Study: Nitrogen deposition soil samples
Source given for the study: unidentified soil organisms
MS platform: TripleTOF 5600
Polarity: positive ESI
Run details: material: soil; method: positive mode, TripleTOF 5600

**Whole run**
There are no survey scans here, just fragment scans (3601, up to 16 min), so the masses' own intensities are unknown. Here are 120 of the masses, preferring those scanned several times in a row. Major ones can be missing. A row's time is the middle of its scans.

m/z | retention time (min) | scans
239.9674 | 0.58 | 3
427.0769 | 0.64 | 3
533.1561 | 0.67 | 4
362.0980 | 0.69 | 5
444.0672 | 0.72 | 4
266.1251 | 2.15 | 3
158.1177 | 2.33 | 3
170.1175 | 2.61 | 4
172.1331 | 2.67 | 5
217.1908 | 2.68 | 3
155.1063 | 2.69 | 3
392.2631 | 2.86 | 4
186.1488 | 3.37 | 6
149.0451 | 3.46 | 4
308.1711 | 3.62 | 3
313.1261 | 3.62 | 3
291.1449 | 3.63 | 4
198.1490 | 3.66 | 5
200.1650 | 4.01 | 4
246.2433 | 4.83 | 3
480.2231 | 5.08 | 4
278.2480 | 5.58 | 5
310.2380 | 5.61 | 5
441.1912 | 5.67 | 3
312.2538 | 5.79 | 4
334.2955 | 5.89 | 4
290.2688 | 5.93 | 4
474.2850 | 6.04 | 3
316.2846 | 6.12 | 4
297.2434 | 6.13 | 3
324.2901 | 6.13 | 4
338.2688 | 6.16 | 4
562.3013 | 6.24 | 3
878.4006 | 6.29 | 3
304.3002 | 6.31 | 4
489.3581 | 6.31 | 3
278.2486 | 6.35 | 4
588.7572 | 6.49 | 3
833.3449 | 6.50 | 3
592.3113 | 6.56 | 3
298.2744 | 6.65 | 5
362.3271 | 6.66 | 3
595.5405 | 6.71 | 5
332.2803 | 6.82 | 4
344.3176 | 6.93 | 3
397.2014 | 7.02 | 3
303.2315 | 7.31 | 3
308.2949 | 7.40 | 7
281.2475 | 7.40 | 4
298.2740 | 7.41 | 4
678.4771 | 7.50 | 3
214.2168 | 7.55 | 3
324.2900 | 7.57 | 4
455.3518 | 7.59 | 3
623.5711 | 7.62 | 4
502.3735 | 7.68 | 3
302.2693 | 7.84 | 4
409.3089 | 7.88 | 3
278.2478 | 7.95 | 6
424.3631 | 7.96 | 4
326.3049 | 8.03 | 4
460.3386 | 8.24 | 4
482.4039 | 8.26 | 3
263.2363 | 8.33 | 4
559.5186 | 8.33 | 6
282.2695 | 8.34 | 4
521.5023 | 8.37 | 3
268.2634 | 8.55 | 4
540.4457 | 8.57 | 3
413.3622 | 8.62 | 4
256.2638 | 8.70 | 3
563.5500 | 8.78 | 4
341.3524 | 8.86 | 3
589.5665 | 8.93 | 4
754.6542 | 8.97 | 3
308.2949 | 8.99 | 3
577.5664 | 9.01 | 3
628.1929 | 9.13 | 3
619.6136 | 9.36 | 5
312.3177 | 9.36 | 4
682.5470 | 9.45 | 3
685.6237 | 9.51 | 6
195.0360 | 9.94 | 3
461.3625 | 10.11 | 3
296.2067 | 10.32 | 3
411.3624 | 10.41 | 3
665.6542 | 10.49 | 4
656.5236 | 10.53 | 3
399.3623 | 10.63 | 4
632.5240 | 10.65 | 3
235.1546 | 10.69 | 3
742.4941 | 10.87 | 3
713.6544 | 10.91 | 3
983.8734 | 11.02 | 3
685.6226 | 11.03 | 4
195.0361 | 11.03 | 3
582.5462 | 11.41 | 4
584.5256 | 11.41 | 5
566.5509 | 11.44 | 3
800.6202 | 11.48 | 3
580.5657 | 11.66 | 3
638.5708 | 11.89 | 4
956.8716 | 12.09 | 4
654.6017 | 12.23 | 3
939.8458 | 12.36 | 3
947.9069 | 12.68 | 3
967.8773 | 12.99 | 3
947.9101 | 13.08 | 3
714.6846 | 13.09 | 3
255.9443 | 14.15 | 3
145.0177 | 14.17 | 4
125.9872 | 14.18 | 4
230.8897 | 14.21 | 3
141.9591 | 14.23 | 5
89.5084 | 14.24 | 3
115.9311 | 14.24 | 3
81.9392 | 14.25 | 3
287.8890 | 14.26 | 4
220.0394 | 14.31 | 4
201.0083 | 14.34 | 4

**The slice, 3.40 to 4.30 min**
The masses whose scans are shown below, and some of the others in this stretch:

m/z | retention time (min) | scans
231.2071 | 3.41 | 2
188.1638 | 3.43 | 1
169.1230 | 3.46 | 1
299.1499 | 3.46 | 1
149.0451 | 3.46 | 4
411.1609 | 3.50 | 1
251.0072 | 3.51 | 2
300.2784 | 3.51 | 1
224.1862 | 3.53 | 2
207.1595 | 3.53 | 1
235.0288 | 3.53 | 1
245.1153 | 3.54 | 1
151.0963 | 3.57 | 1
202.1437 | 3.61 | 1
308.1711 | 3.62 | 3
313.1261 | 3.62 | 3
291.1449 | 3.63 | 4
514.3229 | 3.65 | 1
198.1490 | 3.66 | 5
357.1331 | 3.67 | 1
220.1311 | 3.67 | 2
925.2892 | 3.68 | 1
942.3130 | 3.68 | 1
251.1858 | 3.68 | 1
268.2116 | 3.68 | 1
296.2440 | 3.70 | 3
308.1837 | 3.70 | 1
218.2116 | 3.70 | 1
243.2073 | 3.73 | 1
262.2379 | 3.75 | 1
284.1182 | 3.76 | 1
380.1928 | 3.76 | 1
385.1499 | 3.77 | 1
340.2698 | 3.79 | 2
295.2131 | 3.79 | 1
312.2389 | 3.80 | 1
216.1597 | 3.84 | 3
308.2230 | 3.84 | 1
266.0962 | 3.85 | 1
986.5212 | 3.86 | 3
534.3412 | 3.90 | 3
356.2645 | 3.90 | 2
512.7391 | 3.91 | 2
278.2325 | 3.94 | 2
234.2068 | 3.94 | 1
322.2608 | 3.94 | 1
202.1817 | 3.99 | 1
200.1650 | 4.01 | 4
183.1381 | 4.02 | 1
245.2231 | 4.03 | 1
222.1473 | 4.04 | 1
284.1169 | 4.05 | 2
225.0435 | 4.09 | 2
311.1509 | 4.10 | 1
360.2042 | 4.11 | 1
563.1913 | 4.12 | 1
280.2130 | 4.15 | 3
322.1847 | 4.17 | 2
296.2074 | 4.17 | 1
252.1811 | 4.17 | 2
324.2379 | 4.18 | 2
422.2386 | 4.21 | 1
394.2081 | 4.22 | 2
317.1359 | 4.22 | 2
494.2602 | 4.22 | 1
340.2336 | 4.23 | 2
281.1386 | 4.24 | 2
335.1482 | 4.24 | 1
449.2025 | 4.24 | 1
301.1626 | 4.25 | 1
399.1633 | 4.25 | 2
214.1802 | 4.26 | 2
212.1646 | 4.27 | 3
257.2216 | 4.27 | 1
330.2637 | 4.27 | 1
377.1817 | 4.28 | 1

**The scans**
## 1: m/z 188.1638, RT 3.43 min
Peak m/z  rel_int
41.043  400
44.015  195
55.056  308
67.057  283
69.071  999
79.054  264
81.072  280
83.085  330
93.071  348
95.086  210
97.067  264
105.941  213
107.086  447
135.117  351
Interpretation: Fragments: 107.086 C8H11+, 69.071 C5H9+. C10H22NO2+; most likely C10H21NO2 as [M+H]+. No structure assigned.

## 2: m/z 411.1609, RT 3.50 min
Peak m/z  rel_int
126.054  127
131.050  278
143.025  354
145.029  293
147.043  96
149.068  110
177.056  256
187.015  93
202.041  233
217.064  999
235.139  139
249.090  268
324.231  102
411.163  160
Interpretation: Tentative composition C18H28NaO9+. This ion alone may not settle the call.

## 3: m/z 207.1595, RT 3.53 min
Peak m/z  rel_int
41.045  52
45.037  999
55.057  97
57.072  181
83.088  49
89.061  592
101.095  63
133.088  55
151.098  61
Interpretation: Level 2: Triethylene glycol monobutyl ether | C10H22O4 | [M+H]+ | CCCCOCCOCCOCCO

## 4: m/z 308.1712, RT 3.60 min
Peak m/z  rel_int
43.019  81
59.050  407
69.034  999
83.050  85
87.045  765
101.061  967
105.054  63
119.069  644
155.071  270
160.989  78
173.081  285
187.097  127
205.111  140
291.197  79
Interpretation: Fragments: 173.081 C8H13O4+, 155.071 C8H11O3+, 101.061 C5H9O2+, 87.045 C4H7O2+, 69.034 C4H5O+, 59.050 C3H7O+. C13H26NO7+; most likely C13H22O7 as [M+NH4]+. No structure assigned.
Possible structures for C13H22O7 [M+NH4]+ (probability): COC(=O)CC(C)OC(=O)CC(C)OC(=O)CC(C)O 46% | something else 54%

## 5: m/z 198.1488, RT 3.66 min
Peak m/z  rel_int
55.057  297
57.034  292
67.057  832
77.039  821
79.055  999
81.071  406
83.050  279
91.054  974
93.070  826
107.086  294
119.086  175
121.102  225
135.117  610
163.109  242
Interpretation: Assigned ions: 93.070 C7H9+, 91.054 C7H7+, 79.055 C6H7+, 77.039 C6H5+. Ion formula C11H20NO2+; adduct and structure open.

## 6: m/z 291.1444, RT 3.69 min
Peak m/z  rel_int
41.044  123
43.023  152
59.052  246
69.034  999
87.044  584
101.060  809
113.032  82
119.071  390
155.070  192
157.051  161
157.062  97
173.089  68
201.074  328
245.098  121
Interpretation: Appears at about the same time as scan 4, and the two masses fit one molecule, C13H22O7, as [M+NH4]+ there and [M+H]+ here. Assigned ions: 119.071 C5H11O3+, 101.060 C5H9O2+, 87.044 C4H7O2+, 69.034 C4H5O+. Tentatively COC(=O)CC(C)OC(=O)CC(C)OC(=O)CC(C)O (C13H22O7, [M+H]+). Class: Carboxylic acids and derivatives.
Possible structures for C13H22O7 [M+H]+ (probability): COC(=O)CC(C)OC(=O)CC(C)OC(=O)CC(C)O 51% | 3-[3-(4-hydroxybutanoyloxy)pentanoyloxy]butanoic acid, CCC(CC(=O)OC(C)CC(=O)O)OC(=O)CCCO 4% | something else 45%

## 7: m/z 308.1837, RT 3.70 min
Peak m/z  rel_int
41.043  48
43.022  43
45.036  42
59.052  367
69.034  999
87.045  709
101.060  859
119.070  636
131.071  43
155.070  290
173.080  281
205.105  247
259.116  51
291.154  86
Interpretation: Low-mass fragments fit 119.070 C5H11O3+, 87.045 C4H7O2+. Candidate ion formulas, none certain: C12H26N3O6+, score 0.36; C17H26NO4+, score 0.25. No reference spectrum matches.

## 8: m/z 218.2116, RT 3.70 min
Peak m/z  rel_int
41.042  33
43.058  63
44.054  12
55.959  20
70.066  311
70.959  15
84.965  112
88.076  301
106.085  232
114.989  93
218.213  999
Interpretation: Ion formula C12H28NO2+; adduct and structure open.

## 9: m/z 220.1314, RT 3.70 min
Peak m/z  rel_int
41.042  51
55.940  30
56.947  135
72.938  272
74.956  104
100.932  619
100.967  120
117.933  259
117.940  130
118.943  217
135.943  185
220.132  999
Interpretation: Ion formula C11H19NNaO2+; adduct and structure open. This ion alone may not settle the call. Much of the strong signal is not assigned to this ion.

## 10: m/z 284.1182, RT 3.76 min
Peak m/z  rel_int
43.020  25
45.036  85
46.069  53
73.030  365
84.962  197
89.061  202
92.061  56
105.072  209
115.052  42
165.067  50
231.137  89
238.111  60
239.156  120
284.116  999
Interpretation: Low-mass fragments fit 89.061 C4H9O2+, 73.030 C3H5O2+. No formula scored well. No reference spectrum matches.

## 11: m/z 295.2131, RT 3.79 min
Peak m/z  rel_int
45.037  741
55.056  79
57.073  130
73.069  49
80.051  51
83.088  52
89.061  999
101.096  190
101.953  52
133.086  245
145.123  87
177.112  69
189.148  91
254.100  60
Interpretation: Fragment formulas: 133.086 C6H13O3+, 101.096 C6H13O+, 89.061 C4H9O2+. Tentatively 2-[2-[2-[2-(2-butoxyethoxy)ethoxy]ethoxy]ethoxy]ethanol, CCCCOCCOCCOCCOCCOCCO (C14H30O6, [M+H]+).
Possible structures for C14H30O6 [M+H]+ (probability): 2-[2-[2-[2-(2-butoxyethoxy)ethoxy]ethoxy]ethoxy]ethanol, CCCCOCCOCCOCCOCCOCCO 65% | something else 35%

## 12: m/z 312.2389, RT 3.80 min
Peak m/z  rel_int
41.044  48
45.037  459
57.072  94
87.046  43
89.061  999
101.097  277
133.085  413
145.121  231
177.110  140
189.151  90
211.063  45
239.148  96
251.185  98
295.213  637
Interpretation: Comes out with scan 11, and together they fit one molecule, C14H30O6, as [M+H]+ there and [M+NH4]+ here. That would make the ion C14H34NO6+.
Possible structures for C14H30O6 [M+NH4]+ (probability): 2-[2-[2-[2-(2-butoxyethoxy)ethoxy]ethoxy]ethoxy]ethanol, CCCCOCCOCCOCCOCCOCCO 46% | something else 54%

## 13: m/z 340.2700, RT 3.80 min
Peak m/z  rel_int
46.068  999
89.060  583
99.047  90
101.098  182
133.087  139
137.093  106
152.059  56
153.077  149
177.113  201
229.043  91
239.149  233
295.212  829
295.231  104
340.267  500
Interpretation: Neutral losses: C2H7N to 295.212. Low-mass fragments fit 101.098 C6H13O+, 89.060 C4H9O2+. No formula scored well. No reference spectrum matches.

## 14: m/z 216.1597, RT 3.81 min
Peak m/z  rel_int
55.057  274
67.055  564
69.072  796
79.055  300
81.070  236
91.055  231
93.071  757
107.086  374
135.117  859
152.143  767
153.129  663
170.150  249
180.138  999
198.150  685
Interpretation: C11H22NO3+; most likely C11H21NO3 as [M+H]+. No structure assigned.
Possible structures for C11H21NO3 [M+H]+ (probability): 11-amino-11-oxoundecanoic acid, NC(=O)CCCCCCCCCC(=O)O (in silico) 18% | something else 82%

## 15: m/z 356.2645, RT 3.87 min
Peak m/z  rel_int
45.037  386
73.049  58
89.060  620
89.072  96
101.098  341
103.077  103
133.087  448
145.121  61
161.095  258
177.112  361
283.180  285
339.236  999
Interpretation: Assigned product ions: 339.236 C16H35O7+, 177.112 C8H17O4+, 133.087 C6H13O3+, 89.060 C4H9O2+. Tentatively CCCCOCCOCCOCCOCCOCCOCCO (C16H34O7, [M+NH4]+).
Possible structures for C16H34O7 [M+NH4]+ (probability): CCCCOCCOCCOCCOCCOCCOCCO 63% | something else 37%

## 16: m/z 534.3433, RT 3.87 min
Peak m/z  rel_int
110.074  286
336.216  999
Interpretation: C26H44N7O5+; most likely C26H43N7O5 as [M+H]+. No structure assigned. This scan alone may not settle the call.
Possible structures for C26H43N7O5 [M+H]+ (probability): CC(C)C1NC(=O)C(Cc2cnc[nH]2)NC(=O)C(C(C)C)NC(=O)C(C(C)C)NC(=O)C(C(C)C)NC1=O (in silico) 18% | something else 82%

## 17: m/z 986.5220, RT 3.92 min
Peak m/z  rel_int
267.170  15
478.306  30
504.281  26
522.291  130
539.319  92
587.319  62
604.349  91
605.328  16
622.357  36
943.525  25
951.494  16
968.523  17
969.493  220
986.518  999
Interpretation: Neutral losses: NH3 to 969.493, HNCO to 943.525. No formula scored well. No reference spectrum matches.

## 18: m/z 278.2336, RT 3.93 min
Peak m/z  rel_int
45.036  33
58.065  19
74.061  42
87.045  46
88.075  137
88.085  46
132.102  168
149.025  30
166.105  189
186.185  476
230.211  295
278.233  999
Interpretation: Peaks explained: 230.211 C13H28NO2+, 186.185 C11H24NO+, 132.102 C6H14NO2+, 88.075 C4H10NO+. C14H32NO4+; most likely C14H31NO4 as [M+H]+. No structure assigned. Class: Organonitrogen compounds.
Possible structures for C14H31NO4 [M+H]+ (probability): CCCCCCCC[N+]([O-])(CCO)CCOCCO (in silico) 18% | 3-[2,3-dihydroxypropyl(octyl)amino]propane-1,2-diol, CCCCCCCCN(CC(O)CO)CC(O)CO 4% | something else 78%

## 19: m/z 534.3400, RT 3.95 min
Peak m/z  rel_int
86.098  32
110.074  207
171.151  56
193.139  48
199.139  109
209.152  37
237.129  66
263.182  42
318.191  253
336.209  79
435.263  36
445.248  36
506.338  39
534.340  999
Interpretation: C26H44N7O5+; most likely C26H43N7O5 as [M+H]+. No structure assigned. This scan alone may not settle the call.
Possible structures for C26H43N7O5 [M+H]+ (probability): CC(C)C1NC(=O)C(Cc2cnc[nH]2)NC(=O)C(C(C)C)NC(=O)C(C(C)C)NC(=O)C(C(C)C)NC1=O (in silico) 18% | something else 82%

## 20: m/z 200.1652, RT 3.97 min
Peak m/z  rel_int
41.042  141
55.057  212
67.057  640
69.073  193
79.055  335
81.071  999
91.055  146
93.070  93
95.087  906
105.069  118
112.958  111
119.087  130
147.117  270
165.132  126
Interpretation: Ion formula C11H22NO2+; adduct and structure open.

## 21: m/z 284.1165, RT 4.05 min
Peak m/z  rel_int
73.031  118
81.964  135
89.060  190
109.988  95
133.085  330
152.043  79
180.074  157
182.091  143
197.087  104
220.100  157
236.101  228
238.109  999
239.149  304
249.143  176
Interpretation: Neutral losses: CH2O2 + H2O to 220.100. Low-mass fragments fit 89.060 C4H9O2+. No formula scored well. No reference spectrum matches.

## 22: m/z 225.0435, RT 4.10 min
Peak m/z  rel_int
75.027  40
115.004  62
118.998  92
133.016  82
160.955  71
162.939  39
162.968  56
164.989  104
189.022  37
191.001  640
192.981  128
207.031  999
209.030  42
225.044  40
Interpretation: Reads as siloxane background ion.

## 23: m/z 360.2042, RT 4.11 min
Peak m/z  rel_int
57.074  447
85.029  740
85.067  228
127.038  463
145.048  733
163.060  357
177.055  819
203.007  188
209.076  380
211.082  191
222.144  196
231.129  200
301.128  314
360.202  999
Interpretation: Low-mass fragments fit 85.029 C4H5O2+. No formula scored well. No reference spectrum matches.

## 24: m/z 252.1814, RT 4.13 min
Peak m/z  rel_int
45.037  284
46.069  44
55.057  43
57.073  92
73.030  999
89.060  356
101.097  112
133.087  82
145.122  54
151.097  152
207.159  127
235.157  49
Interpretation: Neutral losses: CH3NO to 207.159. Fragments: 207.159 C10H23O4+, 151.097 C6H15O4+, 89.060 C4H9O2+, 73.030 C3H5O2+. Tentatively 2-[2-(2-butoxyethoxy)ethoxy]ethyl formate, CCCCOCCOCCOCCOC=O or a related isomer (C11H22O5, [M+NH4]+). Class: Carboxylic acids and derivatives.
Possible structures for C11H22O5 [M+NH4]+ (probability): 2-[2-(2-butoxyethoxy)ethoxy]ethyl formate, CCCCOCCOCCOCCOC=O 42% | something else 58%

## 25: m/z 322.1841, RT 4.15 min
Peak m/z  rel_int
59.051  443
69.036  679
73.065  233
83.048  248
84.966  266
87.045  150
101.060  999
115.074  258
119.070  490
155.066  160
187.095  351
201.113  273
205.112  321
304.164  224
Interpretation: Assigned product ions: 187.095 C9H15O4+, 119.070 C5H11O3+, 101.060 C5H9O2+. Ion formula C14H28NO7+; adduct and structure open. Class: Carboxylic acids and derivatives.

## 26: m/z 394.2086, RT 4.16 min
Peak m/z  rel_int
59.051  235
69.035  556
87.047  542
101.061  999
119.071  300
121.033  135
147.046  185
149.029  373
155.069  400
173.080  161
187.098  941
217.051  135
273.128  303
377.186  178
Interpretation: Neutral losses: NH3 to 377.186. Fragment formulas: 187.098 C9H15O4+, 155.069 C8H11O3+, 101.061 C5H9O2+, 69.035 C4H5O+. Tentative composition C17H32NO9+.
Possible structures for C17H28O9 [M+NH4]+ (probability): COC(=O)CC(C)OC(=O)CC(C)OC(=O)CC(C)OC(=O)CC(C)O (in silico) 13% | something else 87%

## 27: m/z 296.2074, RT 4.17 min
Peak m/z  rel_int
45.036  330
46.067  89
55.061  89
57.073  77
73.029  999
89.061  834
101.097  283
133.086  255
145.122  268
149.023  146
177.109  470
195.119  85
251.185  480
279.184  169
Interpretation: C13H30NO6+; most likely C13H26O6 as [M+NH4]+. No structure assigned.
Possible structures for C13H26O6 [M+NH4]+ (probability): CCCCOCCOCCOCCOCCOC=O (in silico) 22% | something else 78%

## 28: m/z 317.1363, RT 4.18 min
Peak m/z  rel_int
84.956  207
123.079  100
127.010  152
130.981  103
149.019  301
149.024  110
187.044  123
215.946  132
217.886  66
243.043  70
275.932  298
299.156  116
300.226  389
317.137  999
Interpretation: Comes out with scan 27, and the two masses fit one molecule, C13H26O6, as [M+NH4]+ there and [M+K]+ here. That would make the ion C13H26KO6+.

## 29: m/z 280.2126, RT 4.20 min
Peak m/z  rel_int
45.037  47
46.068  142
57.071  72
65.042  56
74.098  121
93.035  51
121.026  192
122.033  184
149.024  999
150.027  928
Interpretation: Low-mass fragments fit 74.098 C4H12N+, 57.071 C4H9+. No formula scored well. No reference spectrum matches.

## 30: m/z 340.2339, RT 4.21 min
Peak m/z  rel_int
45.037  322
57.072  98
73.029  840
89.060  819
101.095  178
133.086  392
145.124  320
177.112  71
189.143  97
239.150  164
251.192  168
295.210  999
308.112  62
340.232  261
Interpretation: Fragment formulas: 295.210 C14H31O6+, 133.086 C6H13O3+, 89.060 C4H9O2+, 73.029 C3H5O2+. C15H34NO7+; most likely C15H30O7 as [M+NH4]+. No structure assigned.
Possible structures for C15H30O7 [M+NH4]+ (probability): CCCCOCCOCCOCCOCCOCCOC=O (in silico) 23% | something else 77%

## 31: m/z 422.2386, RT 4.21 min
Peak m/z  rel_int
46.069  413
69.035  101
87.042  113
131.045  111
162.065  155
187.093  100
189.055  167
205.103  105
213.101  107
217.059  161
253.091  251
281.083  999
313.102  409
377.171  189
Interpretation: Low-mass fragments fit 69.035 C4H5O+. No formula scored well. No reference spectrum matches.

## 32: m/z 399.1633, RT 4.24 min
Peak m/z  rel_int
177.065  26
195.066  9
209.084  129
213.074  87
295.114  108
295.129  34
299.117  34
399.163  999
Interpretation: Tentative composition C17H28NaO9+. This scan alone may not settle the call.

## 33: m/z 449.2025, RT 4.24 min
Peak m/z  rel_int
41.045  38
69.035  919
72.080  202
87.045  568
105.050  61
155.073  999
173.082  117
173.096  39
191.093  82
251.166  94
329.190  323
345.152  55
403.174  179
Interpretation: Ion formula C20H33O11+; adduct and structure open. This scan alone may not settle the call.

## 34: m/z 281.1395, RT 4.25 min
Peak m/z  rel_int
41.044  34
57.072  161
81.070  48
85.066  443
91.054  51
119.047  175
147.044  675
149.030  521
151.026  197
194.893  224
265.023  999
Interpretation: Ion formula C15H21O5+; adduct and structure open. This scan alone may not settle the call. Much of the strong signal is not assigned to this ion.

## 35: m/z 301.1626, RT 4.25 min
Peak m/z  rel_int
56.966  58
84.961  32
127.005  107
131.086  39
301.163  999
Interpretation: Appears at about the same time as scan 27, and together they fit one molecule, C13H26O6, as [M+NH4]+ there and [M+Na]+ here. That would make the ion C13H26NaO6+.

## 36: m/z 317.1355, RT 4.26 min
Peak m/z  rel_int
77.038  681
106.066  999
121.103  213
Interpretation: Comes out with scan 27, and the two masses fit one molecule, C13H26O6, as [M+NH4]+ there and [M+K]+ here. The ion is then C13H26KO6+.

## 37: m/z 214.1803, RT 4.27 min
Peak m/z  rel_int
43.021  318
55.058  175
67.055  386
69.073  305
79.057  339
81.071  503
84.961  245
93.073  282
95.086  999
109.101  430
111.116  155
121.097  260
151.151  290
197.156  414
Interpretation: Ion formula C12H24NO2+; adduct and structure open. This scan alone may not settle the call.

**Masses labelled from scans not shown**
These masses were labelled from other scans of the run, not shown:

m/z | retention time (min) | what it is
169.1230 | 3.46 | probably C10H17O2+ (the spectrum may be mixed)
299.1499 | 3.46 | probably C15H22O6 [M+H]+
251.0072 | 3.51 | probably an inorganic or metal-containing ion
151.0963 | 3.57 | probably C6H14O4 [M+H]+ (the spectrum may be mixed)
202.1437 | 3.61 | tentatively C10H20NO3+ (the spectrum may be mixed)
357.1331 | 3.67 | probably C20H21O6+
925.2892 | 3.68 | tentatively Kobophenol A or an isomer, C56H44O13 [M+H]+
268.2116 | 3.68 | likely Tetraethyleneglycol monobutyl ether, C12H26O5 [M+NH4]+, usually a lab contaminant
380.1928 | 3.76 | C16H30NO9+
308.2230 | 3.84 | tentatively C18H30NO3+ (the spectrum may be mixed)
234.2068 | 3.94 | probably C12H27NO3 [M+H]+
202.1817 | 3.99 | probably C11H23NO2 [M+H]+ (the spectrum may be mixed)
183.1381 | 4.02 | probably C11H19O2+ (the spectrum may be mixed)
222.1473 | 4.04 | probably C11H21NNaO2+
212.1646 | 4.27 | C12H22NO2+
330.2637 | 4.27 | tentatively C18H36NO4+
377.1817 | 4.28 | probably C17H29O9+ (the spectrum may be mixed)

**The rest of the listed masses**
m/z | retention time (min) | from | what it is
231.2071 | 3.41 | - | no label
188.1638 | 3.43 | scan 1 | probably C10H21NO2 [M+H]+
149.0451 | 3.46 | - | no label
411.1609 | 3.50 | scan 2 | tentatively C18H28NaO9+
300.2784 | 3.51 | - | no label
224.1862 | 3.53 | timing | probably [M+NH4]+ of the molecule that gives 207.1595 (putatively Triethylene glycol monobutyl ether), usually a lab contaminant
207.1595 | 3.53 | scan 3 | putatively Triethylene glycol monobutyl ether, C10H22O4 [M+H]+, usually a lab contaminant
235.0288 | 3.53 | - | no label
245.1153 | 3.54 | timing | probably [M+K]+ of the molecule that gives 207.1595 (putatively Triethylene glycol monobutyl ether), usually a lab contaminant
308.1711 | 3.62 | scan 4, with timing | probably [M+NH4]+ of the molecule that gives 291.1449 (tentatively COC(=O)CC(C)OC(=O)CC(C)OC(=O)CC(C)O)
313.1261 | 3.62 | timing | probably [M+Na]+ of the molecule that gives 291.1449 (tentatively COC(=O)CC(C)OC(=O)CC(C)OC(=O)CC(C)O)
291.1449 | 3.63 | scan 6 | tentatively COC(=O)CC(C)OC(=O)CC(C)OC(=O)CC(C)O, C13H22O7 [M+H]+
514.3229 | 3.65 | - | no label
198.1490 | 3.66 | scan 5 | C11H20NO2+
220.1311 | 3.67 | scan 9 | probably C11H19NNaO2+ (the spectrum may be mixed)
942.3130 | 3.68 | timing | probably [M+NH4]+ of the molecule that gives 925.2892 (tentatively Kobophenol A or an isomer)
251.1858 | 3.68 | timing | probably [M+H]+ of the molecule that gives 268.2116 (likely Tetraethyleneglycol monobutyl ether), usually a lab contaminant
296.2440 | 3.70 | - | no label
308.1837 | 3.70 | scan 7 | no label
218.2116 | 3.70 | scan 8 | C12H28NO2+
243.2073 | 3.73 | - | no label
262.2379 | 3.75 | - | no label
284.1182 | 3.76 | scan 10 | no label
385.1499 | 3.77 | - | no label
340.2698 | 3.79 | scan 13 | no label
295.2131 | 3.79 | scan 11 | tentatively 2-[2-[2-[2-(2-butoxyethoxy)ethoxy]ethoxy]ethoxy]ethanol, C14H30O6 [M+H]+, usually a lab contaminant
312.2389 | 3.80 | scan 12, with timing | probably [M+NH4]+ of the molecule that gives 295.2131 (C14H30O6), usually a lab contaminant
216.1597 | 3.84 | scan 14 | probably C11H21NO3 [M+H]+
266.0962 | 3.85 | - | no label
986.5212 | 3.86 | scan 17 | no label
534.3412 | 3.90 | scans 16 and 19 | probably C26H43N7O5 [M+H]+
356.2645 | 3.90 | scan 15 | tentatively CCCCOCCOCCOCCOCCOCCOCCO, C16H34O7 [M+NH4]+, usually a lab contaminant
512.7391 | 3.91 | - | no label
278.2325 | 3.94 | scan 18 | probably C14H31NO4 [M+H]+
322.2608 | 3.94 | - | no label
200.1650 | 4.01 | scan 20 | C11H22NO2+
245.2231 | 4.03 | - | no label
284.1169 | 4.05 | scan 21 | no label
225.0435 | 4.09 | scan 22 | probably a siloxane background ion
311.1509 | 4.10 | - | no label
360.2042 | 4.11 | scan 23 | no label
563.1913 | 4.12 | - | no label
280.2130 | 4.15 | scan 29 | no label
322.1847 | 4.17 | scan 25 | C14H28NO7+
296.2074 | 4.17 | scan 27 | probably C13H26O6 [M+NH4]+
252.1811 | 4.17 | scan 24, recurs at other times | tentatively 2-[2-(2-butoxyethoxy)ethoxy]ethyl formate or an isomer, C11H22O5 [M+NH4]+, usually a lab contaminant (perhaps background, or a peak's tail)
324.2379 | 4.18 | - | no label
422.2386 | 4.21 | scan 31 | no label
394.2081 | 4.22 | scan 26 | tentatively C17H32NO9+
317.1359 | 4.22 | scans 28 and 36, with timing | probably [M+K]+ of the molecule that gives 296.2074 (C13H26O6)
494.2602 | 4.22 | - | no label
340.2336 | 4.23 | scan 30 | probably C15H30O7 [M+NH4]+
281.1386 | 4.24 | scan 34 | probably C15H21O5+ (the spectrum may be mixed)
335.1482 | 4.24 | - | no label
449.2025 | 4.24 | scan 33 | probably C20H33O11+
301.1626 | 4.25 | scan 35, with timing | probably [M+Na]+ of the molecule that gives 296.2074 (C13H26O6)
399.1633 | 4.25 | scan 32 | tentatively C17H28NaO9+
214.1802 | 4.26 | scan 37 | probably C12H24NO2+
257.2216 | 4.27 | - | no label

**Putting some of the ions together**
- At 3.53 min, 3 masses probably come from one molecule, putatively Triethylene glycol monobutyl ether (C10H22O4), usually a lab contaminant: 207.1595 [M+H]+, 224.1862 [M+NH4]+ and 245.1153 [M+K]+.
- At 3.63 min, 3 masses probably come from one molecule, tentatively COC(=O)CC(C)OC(=O)CC(C)OC(=O)CC(C)O (C13H22O7): 291.1449 [M+H]+, 313.1261 [M+Na]+ and 308.1711 [M+NH4]+.
- At 3.68 min, 2 masses probably come from one molecule, tentatively Kobophenol A or an isomer (C56H44O13): 925.2892 [M+H]+ and 942.3130 [M+NH4]+.
- At 3.68 min, 2 masses probably come from one molecule, likely Tetraethyleneglycol monobutyl ether (C12H26O5), usually a lab contaminant: 268.2116 [M+NH4]+ and 251.1858 [M+H]+.
- At 3.79 min, 2 masses probably come from one molecule, tentatively 2-[2-[2-[2-(2-butoxyethoxy)ethoxy]ethoxy]ethoxy]ethanol (C14H30O6), usually a lab contaminant: 295.2131 [M+H]+ and 312.2389 [M+NH4]+.
- At 4.17 min, 3 masses probably come from one molecule, C13H26O6: 296.2074 [M+NH4]+, 301.1626 [M+Na]+ and 317.1359 [M+K]+.